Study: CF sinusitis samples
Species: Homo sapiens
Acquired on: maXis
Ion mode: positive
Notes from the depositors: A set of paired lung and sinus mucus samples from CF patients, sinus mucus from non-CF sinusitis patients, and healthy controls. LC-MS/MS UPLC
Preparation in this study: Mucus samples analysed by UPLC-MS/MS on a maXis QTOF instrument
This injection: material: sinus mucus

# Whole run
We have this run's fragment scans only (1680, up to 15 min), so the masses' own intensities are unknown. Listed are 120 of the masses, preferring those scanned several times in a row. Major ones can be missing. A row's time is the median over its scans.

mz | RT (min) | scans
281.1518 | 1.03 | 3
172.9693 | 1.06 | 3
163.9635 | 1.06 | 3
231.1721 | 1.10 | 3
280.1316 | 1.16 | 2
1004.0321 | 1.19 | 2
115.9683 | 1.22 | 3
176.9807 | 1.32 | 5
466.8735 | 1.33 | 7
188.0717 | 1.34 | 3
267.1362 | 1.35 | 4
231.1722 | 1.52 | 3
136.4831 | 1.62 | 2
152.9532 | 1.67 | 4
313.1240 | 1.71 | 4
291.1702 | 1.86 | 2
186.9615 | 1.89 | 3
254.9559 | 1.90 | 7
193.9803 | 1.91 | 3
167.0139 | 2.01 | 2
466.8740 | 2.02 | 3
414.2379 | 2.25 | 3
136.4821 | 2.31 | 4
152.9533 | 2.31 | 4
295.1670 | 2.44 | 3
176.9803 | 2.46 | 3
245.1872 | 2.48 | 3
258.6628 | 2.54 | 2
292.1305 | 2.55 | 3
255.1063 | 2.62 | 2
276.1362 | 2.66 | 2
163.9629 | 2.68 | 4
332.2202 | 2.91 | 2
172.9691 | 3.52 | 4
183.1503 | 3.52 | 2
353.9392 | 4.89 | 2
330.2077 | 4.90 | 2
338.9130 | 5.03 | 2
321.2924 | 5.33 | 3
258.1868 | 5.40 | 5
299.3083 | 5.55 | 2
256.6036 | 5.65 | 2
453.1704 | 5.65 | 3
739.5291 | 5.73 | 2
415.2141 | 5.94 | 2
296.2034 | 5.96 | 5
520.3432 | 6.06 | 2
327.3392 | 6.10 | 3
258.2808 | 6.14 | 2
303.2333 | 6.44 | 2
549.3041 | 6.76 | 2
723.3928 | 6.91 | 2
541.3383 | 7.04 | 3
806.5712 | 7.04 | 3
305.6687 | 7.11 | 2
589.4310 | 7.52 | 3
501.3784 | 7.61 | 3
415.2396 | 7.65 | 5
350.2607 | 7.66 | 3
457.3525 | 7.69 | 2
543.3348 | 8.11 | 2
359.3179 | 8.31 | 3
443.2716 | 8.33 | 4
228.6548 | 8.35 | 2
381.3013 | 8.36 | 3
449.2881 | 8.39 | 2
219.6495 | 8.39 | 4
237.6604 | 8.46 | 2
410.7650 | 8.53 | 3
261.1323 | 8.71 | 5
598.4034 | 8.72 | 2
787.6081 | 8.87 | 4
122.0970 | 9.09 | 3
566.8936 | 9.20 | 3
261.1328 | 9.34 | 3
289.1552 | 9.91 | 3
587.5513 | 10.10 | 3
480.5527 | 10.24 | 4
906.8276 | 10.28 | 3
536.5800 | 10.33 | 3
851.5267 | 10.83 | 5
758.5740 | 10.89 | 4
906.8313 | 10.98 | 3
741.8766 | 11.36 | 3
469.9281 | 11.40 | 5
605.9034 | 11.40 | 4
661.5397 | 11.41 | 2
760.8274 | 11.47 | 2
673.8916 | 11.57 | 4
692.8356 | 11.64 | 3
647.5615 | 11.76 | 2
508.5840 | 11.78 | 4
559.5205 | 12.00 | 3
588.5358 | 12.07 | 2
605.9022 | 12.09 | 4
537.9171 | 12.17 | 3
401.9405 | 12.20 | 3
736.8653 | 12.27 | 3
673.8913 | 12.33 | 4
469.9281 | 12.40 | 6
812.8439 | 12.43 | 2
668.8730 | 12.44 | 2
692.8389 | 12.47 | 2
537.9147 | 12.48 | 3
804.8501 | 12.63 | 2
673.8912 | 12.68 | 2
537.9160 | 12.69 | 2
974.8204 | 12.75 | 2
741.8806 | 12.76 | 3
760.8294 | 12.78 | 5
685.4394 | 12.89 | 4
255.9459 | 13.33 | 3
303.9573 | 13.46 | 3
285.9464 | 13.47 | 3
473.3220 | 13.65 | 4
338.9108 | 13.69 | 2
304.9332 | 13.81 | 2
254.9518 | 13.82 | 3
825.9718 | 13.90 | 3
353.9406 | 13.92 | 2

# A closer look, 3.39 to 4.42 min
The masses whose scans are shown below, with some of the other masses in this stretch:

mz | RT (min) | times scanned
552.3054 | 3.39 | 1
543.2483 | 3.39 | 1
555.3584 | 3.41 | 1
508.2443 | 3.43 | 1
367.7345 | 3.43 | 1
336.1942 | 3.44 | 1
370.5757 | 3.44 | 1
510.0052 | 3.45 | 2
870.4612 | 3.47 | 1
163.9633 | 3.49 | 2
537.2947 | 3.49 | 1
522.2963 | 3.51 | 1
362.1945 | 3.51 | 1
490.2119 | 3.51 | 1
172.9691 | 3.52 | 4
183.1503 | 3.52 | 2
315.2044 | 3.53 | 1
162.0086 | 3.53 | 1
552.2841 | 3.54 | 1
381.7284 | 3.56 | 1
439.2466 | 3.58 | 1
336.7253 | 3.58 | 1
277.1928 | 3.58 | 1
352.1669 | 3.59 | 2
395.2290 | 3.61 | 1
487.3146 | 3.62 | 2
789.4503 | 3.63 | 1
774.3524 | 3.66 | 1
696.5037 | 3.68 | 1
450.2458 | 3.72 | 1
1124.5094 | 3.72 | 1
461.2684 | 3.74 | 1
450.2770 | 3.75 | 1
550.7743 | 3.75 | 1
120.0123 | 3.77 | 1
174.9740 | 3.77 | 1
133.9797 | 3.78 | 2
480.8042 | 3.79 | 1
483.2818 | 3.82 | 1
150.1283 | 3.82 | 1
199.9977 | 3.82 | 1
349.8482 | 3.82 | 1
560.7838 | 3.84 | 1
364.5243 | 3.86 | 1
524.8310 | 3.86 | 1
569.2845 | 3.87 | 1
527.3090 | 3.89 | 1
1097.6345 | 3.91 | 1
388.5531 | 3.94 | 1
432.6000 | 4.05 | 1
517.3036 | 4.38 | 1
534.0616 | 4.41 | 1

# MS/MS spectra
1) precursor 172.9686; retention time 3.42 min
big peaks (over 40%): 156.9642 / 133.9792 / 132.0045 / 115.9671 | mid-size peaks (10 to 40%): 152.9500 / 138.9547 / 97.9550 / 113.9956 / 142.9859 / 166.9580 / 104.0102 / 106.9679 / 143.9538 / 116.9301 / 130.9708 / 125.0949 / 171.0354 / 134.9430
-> Likely inorganic or metal-containing ion.

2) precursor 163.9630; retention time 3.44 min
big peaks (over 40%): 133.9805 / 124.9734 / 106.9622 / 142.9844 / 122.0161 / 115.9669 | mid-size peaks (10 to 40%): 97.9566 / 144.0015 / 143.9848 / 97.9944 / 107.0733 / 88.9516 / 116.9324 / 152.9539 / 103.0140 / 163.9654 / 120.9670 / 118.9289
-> Likely inorganic or metal-containing ion.

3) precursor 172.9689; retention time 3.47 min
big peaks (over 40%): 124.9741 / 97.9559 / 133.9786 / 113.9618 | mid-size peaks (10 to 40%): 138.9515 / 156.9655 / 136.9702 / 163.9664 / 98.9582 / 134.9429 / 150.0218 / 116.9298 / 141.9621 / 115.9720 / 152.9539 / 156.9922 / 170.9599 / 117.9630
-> Likely inorganic or metal-containing ion.

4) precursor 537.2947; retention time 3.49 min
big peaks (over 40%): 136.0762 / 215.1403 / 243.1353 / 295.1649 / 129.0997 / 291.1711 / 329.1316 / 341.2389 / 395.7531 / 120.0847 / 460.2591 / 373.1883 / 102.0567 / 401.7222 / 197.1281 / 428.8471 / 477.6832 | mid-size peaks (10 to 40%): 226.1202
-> Best ion formula, uncertain: C26H41N4O8+.

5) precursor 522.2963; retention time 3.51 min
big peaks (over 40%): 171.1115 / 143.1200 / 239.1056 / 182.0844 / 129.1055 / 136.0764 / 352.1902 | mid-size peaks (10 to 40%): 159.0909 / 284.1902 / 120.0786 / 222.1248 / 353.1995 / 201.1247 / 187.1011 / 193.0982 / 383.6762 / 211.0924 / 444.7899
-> Best ion formula, uncertain: C25H40N5O7+.
Peaks: 136.0764: C8H10NO+; 182.0844: C12H10N2+•; 187.1011: C12H13NO+•; 193.0982: C10H13N2O2+; 201.1247: C9H17N2O3+; 222.1248: C11H16N3O2+; 239.1056: C14H13N3O+•; 284.1902: C18H24N2O+•; 353.1995: C19H29O6+

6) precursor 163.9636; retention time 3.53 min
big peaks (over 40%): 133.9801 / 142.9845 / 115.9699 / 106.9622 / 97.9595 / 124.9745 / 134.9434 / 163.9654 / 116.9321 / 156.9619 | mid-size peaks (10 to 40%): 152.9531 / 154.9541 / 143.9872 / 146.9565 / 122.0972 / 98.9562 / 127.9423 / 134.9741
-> Likely inorganic or metal-containing ion.

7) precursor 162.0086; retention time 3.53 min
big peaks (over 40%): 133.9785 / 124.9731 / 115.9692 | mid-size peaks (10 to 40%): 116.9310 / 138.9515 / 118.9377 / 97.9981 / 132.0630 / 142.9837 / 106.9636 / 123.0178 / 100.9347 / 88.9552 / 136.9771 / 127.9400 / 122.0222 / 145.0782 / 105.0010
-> Likely inorganic or metal-containing ion.

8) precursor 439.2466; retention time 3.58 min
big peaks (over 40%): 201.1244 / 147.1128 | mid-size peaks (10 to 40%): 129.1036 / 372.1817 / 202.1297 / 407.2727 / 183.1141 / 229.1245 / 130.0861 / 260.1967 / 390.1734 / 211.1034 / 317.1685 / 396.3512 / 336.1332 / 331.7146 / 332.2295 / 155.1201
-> Formula: undetermined. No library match.

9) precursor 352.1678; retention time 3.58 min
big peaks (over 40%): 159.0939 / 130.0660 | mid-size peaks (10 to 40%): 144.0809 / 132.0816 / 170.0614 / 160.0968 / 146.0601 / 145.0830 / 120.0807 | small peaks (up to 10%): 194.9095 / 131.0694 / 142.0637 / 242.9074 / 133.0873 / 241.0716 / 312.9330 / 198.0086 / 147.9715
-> The ion is C20H22N3O3+. Likely class: Carboxylic acids and derivatives.
Peaks: 120.0807: C8H10N+; 130.0660: C9H8N+; 132.0816: C9H10N+; 144.0809: C10H10N+; 146.0601: C9H8NO+; 170.0614: C11H8NO+

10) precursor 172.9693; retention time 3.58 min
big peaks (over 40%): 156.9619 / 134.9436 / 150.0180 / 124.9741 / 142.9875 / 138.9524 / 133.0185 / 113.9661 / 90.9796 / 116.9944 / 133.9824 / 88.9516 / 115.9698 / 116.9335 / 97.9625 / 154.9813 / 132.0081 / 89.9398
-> Likely inorganic or metal-containing ion.

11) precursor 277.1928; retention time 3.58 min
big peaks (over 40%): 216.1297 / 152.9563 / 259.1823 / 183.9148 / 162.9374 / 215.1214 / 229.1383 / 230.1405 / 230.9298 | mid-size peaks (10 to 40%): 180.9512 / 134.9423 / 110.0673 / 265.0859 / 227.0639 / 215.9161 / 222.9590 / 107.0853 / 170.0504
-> Best ion formula, uncertain: C16H25N2O2+. A better scan would help confirm this. Some main peaks are unassigned, so the spectrum may be mixed.

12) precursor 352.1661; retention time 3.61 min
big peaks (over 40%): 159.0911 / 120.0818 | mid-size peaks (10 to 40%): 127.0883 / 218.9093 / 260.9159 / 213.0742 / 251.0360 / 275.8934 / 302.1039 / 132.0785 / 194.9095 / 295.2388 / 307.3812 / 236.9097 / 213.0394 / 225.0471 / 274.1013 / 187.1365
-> The ion is C20H22N3O3+. A better scan would help confirm this. Some main peaks are unassigned, so the spectrum may be mixed.

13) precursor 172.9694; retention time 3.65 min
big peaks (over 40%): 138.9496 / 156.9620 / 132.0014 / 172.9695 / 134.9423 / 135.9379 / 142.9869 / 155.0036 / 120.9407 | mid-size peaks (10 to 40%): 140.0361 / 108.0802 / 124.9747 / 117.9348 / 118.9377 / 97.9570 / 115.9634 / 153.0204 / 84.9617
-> Losses from the precursor: 3 H2O to 118.9377. Formula: undetermined. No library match.

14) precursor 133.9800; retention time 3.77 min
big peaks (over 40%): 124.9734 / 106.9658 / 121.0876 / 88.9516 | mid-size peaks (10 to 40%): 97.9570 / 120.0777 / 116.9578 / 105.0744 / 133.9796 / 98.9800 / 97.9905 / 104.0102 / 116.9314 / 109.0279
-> Likely inorganic or metal-containing ion. A better scan would help confirm this.

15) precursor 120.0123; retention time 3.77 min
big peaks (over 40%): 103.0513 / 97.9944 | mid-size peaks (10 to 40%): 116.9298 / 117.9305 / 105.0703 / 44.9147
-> Best ion formula, uncertain: C3H6NO2S+. Some main peaks are unassigned, so the spectrum may be mixed.

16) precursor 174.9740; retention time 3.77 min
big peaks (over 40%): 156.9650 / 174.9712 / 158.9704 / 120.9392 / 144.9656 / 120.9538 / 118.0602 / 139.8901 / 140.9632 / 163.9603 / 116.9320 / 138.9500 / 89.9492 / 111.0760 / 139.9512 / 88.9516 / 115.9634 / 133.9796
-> Likely inorganic or metal-containing ion.

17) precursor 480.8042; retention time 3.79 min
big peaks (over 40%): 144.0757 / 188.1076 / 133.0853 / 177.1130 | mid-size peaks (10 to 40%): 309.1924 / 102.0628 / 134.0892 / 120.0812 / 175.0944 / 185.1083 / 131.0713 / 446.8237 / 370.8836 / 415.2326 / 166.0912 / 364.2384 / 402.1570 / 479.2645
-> Formula: undetermined. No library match.

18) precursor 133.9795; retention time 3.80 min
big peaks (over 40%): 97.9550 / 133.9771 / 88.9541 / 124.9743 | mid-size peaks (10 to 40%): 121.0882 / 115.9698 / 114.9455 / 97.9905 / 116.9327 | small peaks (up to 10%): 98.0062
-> Likely inorganic or metal-containing ion.

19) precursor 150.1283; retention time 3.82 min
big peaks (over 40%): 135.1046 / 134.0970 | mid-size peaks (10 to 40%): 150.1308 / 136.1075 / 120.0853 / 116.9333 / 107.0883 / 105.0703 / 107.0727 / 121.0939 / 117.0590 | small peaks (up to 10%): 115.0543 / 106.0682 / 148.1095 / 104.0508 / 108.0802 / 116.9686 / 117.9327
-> Losses from the precursor: C2H7N to 105.0703. Tentative formulas, best first: C10H16N+, score 0.24. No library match.

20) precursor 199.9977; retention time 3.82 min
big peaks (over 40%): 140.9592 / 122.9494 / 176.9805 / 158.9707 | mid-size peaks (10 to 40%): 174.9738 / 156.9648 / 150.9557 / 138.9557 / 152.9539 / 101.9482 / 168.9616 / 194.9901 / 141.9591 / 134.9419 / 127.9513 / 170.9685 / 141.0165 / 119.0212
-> Likely inorganic or metal-containing ion.

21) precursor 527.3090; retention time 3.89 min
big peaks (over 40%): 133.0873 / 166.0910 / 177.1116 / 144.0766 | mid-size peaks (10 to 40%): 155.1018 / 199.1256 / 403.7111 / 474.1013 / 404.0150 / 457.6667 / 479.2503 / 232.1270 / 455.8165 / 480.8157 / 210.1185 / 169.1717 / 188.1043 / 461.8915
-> Formula: undetermined. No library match.

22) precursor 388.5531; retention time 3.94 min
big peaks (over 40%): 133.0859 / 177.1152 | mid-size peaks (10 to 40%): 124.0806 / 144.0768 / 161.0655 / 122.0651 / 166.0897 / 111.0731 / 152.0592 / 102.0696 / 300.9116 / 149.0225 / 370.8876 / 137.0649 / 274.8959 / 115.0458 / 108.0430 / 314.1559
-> Formula: undetermined. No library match.

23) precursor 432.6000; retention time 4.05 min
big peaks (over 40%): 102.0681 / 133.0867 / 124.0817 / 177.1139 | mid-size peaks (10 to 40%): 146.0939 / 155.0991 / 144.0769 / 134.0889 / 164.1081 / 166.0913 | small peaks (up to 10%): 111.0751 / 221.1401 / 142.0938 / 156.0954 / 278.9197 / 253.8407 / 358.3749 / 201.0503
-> Formula: undetermined. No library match.

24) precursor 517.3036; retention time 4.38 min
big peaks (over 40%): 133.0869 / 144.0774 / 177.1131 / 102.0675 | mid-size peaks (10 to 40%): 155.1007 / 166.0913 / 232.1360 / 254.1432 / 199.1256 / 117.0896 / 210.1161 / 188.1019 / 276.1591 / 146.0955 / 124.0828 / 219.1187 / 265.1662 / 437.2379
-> Formula: undetermined. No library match.

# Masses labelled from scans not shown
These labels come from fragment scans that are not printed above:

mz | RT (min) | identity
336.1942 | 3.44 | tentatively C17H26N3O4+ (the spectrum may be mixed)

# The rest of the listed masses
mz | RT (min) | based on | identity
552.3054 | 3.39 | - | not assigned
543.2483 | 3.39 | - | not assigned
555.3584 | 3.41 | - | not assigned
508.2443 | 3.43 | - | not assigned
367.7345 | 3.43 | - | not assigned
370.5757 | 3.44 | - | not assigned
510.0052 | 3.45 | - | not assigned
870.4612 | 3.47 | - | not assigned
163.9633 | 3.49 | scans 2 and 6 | probably an inorganic or metal-containing ion
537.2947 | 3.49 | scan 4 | tentatively C26H41N4O8+
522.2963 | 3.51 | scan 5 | tentatively C25H40N5O7+
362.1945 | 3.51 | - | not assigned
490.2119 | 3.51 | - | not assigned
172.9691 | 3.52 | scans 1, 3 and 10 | probably an inorganic or metal-containing ion
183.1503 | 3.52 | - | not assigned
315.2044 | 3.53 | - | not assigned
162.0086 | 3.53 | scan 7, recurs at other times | probably an inorganic or metal-containing ion (perhaps background, or a peak's tail)
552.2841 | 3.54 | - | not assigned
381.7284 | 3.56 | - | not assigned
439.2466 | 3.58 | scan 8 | not assigned
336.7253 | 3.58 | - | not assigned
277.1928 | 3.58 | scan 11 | tentatively C16H25N2O2+ (the spectrum may be mixed)
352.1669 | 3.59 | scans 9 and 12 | C20H22N3O3+
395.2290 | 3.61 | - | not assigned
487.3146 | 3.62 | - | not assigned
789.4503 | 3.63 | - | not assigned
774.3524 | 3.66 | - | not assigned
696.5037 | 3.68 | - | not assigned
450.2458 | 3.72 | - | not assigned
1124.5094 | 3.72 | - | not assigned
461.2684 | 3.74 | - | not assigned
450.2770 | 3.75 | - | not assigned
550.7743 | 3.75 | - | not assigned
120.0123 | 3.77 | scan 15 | tentatively C3H6NO2S+ (the spectrum may be mixed)
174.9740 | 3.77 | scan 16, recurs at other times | probably an inorganic or metal-containing ion (perhaps background, or a peak's tail)
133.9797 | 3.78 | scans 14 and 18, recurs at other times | probably an inorganic or metal-containing ion (perhaps background, or a peak's tail)
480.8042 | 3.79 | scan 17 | not assigned
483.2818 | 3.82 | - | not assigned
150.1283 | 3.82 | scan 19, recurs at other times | not assigned (perhaps background, or a peak's tail)
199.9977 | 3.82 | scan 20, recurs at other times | probably an inorganic or metal-containing ion (perhaps background, or a peak's tail)
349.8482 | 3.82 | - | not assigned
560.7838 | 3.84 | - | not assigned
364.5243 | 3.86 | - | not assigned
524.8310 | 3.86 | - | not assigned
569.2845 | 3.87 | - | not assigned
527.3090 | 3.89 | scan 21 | not assigned
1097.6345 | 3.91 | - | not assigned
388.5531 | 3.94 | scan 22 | not assigned
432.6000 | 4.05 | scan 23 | not assigned
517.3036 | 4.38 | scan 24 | not assigned
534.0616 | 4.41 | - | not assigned